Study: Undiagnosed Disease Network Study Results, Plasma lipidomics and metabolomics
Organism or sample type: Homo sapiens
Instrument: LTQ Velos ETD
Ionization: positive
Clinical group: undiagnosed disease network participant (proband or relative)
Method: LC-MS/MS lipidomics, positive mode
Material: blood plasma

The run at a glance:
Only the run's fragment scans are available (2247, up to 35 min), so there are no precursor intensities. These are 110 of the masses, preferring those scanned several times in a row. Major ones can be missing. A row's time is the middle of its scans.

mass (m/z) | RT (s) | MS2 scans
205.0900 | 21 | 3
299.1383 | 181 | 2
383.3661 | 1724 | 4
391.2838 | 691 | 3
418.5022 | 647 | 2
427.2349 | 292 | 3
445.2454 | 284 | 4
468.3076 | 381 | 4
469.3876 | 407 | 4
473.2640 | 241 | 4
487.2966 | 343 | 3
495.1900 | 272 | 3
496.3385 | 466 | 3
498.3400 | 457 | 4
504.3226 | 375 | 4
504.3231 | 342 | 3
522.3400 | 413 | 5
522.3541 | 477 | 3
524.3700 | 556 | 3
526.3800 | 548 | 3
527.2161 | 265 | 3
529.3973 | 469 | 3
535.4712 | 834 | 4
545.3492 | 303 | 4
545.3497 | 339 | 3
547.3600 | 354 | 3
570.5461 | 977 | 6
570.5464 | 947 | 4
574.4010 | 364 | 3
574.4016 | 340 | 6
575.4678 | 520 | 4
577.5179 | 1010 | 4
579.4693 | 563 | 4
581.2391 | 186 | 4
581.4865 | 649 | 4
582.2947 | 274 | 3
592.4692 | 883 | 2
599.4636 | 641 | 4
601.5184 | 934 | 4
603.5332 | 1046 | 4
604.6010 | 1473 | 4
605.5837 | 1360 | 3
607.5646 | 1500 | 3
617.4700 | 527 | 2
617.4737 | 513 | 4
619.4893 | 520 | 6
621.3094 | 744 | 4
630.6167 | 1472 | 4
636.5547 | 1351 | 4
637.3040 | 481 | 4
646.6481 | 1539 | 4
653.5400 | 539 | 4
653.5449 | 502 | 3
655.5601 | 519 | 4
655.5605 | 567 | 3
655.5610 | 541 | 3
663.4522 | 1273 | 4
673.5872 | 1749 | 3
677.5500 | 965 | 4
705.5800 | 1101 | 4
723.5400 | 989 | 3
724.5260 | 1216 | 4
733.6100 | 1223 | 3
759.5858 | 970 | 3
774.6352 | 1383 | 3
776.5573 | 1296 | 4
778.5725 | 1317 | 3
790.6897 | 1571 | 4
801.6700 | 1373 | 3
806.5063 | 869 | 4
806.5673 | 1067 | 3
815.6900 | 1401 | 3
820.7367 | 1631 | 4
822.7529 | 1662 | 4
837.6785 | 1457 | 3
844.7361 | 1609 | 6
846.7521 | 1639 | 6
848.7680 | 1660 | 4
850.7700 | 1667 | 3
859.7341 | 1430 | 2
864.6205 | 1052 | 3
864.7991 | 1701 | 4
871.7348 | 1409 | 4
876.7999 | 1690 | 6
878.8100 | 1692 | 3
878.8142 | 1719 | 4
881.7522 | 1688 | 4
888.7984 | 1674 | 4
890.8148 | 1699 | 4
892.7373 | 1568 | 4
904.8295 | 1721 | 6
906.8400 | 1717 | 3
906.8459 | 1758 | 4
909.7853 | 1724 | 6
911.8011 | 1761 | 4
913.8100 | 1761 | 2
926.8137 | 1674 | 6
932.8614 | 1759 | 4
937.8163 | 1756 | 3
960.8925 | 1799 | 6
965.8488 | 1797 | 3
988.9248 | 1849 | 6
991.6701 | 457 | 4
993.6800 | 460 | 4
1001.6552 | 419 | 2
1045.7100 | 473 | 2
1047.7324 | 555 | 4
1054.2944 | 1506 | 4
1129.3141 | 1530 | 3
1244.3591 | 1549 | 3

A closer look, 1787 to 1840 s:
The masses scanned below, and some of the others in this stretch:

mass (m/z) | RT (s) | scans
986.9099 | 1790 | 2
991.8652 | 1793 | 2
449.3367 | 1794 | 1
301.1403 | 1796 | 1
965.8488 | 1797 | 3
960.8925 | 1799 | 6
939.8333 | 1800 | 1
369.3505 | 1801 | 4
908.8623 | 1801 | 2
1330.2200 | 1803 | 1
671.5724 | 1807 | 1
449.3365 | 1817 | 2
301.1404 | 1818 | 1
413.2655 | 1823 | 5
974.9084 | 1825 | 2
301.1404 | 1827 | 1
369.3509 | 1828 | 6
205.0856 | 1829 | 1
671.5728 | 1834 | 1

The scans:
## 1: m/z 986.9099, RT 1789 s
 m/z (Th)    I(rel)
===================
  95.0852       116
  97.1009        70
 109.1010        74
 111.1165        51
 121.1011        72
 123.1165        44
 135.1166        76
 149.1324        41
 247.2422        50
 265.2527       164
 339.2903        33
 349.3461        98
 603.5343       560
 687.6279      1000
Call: Level 3: TG 60:3 | C63H116O6 | [M+NH4]+.
Annotated peaks: 687.6279 C45H83O4+ | 603.5343 C39H71O4+ | 349.3461 C24H45O+ | 265.2527 C18H33O+ | 247.2422 C18H31+ | 149.1324 C11H17+ | 135.1166 C10H15+ | 123.1165 C9H15+ | 121.1011 C9H13+ | 111.1165 C8H15+ | 109.1010 C8H13+ | 97.1009 C7H13+ | 95.0852 C7H11+

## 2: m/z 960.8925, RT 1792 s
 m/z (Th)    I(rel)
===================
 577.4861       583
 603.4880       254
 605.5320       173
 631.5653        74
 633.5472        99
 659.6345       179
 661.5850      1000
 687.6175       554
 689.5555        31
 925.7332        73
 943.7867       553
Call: The ion is C61H118NO6+. Some main peaks are unassigned, so the spectrum may be mixed.

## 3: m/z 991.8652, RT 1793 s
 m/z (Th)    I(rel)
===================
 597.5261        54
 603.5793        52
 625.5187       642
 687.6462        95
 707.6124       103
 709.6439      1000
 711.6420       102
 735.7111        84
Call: Comes out with scan 1, and the two masses fit one molecule, C63H116O6, as [M+NH4]+ there and [M+Na]+ here. The ion is then C63H116NaO6+.
Annotated peaks: 709.6439 C46H86NaO3+ | 687.6462 C42H87O6+ | 625.5187 C41H69O4+

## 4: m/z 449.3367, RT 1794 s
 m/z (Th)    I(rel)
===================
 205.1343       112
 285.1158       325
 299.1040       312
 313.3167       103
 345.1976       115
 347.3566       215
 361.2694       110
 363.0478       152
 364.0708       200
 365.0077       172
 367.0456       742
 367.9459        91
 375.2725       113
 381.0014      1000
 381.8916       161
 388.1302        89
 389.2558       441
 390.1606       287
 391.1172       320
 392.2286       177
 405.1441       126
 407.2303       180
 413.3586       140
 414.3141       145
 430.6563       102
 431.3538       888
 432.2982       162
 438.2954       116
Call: Best ion formula, uncertain: C26H45N2O4+. This scan alone may not settle the call. Some main peaks are unassigned, so the spectrum may be mixed.

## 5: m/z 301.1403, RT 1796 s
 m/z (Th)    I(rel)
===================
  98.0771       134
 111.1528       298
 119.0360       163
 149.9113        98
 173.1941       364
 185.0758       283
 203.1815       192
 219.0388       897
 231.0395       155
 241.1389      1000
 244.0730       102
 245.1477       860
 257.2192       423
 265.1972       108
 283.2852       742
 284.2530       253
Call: Best ion formula, uncertain: C16H22NaO4+. This scan alone may not settle the call. Some main peaks are unassigned, so the spectrum may be mixed.

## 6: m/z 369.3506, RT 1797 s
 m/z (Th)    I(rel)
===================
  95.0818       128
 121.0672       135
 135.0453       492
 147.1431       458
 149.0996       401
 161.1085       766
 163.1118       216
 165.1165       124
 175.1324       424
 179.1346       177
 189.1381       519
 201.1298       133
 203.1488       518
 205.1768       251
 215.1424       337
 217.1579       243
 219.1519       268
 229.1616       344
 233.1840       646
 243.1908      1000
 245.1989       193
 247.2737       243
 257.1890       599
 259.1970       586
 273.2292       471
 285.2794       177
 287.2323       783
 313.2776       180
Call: The ion is C27H45+. This scan alone may not settle the call. Some main peaks are unassigned, so the spectrum may be mixed.

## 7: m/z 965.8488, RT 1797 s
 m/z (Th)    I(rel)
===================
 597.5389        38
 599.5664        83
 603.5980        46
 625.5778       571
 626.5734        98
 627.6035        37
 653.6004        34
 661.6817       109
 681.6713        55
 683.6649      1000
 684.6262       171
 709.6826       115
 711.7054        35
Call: Best ion formula, uncertain: C61H114NaO6+.
Annotated peaks: 683.6649 C45H88NaO2+ | 625.5778 C39H77O5+

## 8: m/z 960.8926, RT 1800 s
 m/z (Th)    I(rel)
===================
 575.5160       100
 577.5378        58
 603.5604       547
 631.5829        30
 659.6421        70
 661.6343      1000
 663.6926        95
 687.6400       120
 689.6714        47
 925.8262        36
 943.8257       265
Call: Best ion formula, uncertain: C61H118NO6+. Confidence 0.87.

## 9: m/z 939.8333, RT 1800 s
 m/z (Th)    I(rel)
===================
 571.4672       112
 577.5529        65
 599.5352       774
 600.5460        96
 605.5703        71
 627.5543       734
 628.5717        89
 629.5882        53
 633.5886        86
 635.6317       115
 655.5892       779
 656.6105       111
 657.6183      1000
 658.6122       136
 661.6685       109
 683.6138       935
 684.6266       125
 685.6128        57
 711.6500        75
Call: Best ion formula, uncertain: C61H111O6+. This scan alone may not settle the call.

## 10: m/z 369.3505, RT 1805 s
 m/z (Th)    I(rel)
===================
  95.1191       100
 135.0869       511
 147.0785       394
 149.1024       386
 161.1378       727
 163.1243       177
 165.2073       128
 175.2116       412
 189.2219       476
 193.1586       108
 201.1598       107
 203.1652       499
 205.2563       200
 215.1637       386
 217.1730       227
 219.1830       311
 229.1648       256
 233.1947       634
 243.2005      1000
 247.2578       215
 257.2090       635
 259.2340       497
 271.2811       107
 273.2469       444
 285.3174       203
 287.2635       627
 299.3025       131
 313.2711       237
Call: The ion is C27H45+. This scan alone may not settle the call. Some main peaks are unassigned, so the spectrum may be mixed.

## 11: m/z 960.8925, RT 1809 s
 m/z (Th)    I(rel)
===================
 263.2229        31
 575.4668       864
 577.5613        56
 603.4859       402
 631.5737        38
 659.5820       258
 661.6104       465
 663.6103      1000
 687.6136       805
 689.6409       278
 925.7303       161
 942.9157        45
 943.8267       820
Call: Best ion formula, uncertain: C61H118NO6+.

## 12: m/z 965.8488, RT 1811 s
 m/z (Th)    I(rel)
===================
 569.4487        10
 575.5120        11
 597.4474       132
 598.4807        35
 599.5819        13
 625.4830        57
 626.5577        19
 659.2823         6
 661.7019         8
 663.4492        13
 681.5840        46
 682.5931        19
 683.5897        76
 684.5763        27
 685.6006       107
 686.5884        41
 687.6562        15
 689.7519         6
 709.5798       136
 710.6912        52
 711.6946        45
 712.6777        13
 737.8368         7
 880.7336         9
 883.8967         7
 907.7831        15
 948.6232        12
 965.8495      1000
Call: Best ion formula, uncertain: C63H113O6+. This scan alone may not settle the call.

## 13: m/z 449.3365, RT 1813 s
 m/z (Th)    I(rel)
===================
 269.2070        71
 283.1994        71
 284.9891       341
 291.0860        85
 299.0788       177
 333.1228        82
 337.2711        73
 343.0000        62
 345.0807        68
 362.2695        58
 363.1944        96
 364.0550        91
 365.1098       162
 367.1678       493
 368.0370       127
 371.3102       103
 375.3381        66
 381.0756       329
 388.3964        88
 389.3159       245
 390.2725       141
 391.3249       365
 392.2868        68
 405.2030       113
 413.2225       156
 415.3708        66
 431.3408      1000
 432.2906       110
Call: Best ion formula, uncertain: C26H45N2O4+. This scan alone may not settle the call. Some main peaks are unassigned, so the spectrum may be mixed.

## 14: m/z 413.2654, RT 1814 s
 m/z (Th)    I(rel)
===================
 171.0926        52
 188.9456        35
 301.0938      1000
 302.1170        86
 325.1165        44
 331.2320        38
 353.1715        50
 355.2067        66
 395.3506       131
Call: Best ion formula, uncertain: C24H38NaO4+. This scan alone may not settle the call. Some main peaks are unassigned, so the spectrum may be mixed.

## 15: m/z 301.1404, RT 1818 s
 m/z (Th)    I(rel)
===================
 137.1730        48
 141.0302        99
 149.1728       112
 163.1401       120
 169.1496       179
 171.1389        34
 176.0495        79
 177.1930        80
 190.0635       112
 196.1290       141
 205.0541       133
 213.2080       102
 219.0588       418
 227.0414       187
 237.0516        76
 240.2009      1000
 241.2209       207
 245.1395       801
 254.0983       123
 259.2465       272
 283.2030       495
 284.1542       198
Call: Best ion formula, uncertain: C16H22NaO4+. This scan alone may not settle the call. Some main peaks are unassigned, so the spectrum may be mixed.

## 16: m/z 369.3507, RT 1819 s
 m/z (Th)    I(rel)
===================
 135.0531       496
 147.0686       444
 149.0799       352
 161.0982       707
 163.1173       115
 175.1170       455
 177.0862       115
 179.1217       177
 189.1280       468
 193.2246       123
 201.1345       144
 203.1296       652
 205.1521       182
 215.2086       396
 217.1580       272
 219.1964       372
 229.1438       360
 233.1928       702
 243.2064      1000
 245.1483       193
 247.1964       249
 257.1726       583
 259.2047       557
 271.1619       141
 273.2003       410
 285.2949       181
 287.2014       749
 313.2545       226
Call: Best ion formula, uncertain: C27H45+. This scan alone may not settle the call. Some main peaks are unassigned, so the spectrum may be mixed.

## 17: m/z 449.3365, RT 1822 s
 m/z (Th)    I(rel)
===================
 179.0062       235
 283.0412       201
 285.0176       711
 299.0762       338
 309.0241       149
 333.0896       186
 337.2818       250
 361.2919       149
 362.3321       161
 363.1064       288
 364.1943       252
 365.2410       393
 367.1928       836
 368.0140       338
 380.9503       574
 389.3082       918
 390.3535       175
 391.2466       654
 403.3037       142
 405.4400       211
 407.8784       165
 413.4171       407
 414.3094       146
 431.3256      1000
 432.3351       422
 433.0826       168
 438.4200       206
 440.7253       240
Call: Best ion formula, uncertain: C26H45N2O4+. Some main peaks are unassigned, so the spectrum may be mixed.

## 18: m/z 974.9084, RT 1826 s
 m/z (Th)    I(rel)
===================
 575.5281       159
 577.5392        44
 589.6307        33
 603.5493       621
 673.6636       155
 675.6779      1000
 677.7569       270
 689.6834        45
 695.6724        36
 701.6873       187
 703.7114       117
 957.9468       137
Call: Best ion formula, uncertain: C62H120NO6+.

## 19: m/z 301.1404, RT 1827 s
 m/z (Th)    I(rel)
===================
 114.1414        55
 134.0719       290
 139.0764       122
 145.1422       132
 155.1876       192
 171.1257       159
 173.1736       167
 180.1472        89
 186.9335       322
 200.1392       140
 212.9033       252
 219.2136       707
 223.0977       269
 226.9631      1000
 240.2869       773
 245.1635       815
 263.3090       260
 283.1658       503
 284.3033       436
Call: Best ion formula, uncertain: C16H22NaO4+. This scan alone may not settle the call. Some main peaks are unassigned, so the spectrum may be mixed.

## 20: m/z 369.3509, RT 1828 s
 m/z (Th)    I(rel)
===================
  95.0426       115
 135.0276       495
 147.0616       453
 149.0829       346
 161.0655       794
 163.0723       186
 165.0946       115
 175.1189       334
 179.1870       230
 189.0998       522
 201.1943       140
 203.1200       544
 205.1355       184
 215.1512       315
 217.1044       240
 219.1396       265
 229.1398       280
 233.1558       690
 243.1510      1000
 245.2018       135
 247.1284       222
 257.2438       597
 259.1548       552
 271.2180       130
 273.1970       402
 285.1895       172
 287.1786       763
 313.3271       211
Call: The ion is C27H45+. This scan alone may not settle the call. Some main peaks are unassigned, so the spectrum may be mixed.

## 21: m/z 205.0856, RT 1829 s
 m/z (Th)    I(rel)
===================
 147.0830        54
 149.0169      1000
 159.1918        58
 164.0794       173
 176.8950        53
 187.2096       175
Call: Best ion formula, uncertain: C12H13O3+. This scan alone may not settle the call. Some main peaks are unassigned, so the spectrum may be mixed.

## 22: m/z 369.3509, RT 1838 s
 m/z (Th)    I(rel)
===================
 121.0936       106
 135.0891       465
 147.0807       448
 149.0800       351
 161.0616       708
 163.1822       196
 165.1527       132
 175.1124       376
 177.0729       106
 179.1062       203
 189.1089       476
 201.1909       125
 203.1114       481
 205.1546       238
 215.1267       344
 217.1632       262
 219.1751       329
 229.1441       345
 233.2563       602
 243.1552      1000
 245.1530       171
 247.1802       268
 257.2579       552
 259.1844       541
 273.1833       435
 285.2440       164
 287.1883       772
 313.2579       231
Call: The ion is C27H45+. This scan alone may not settle the call. Some main peaks are unassigned, so the spectrum may be mixed.

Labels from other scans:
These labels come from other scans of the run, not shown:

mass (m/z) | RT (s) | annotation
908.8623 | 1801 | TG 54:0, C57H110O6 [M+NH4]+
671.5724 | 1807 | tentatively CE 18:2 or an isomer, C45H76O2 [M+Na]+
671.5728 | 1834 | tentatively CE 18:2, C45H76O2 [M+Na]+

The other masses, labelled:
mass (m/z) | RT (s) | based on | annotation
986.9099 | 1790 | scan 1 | TG 60:3, C63H116O6 [M+NH4]+
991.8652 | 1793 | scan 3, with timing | probably [M+Na]+ of the molecule that gives 986.9099 (TG 60:3)
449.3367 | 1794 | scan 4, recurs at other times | tentatively C26H45N2O4+ (the spectrum may be mixed) (perhaps background, or a peak's tail)
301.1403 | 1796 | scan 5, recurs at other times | tentatively C16H22NaO4+ (the spectrum may be mixed) (perhaps background, or a peak's tail)
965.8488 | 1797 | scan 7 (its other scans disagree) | tentatively C61H114NaO6+
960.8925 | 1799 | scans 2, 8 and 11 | probably C61H118NO6+ (the spectrum may be mixed)
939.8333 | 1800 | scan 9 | tentatively C61H111O6+
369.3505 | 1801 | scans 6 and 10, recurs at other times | probably C27H45+ (the spectrum may be mixed) (perhaps background, or a peak's tail)
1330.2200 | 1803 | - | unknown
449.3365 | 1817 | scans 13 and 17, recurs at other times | tentatively C26H45N2O4+ (the spectrum may be mixed) (perhaps background, or a peak's tail)
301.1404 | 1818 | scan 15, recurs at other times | tentatively C16H22NaO4+ (the spectrum may be mixed) (perhaps background, or a peak's tail)
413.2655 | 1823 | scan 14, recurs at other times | tentatively C24H38NaO4+ (the spectrum may be mixed) (perhaps background, or a peak's tail)
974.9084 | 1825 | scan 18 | tentatively C62H120NO6+
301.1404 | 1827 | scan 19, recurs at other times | tentatively C16H22NaO4+ (the spectrum may be mixed) (perhaps background, or a peak's tail)
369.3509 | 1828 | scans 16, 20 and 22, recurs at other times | tentatively C27H45+ (the spectrum may be mixed) (perhaps background, or a peak's tail)
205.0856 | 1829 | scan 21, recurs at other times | tentatively C12H13O3+ (the spectrum may be mixed) (perhaps background, or a peak's tail)

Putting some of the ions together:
- At 1790 s, 2 masses probably come from one molecule, TG 60:3 (C63H116O6): 986.9099 [M+NH4]+ and 991.8652 [M+Na]+.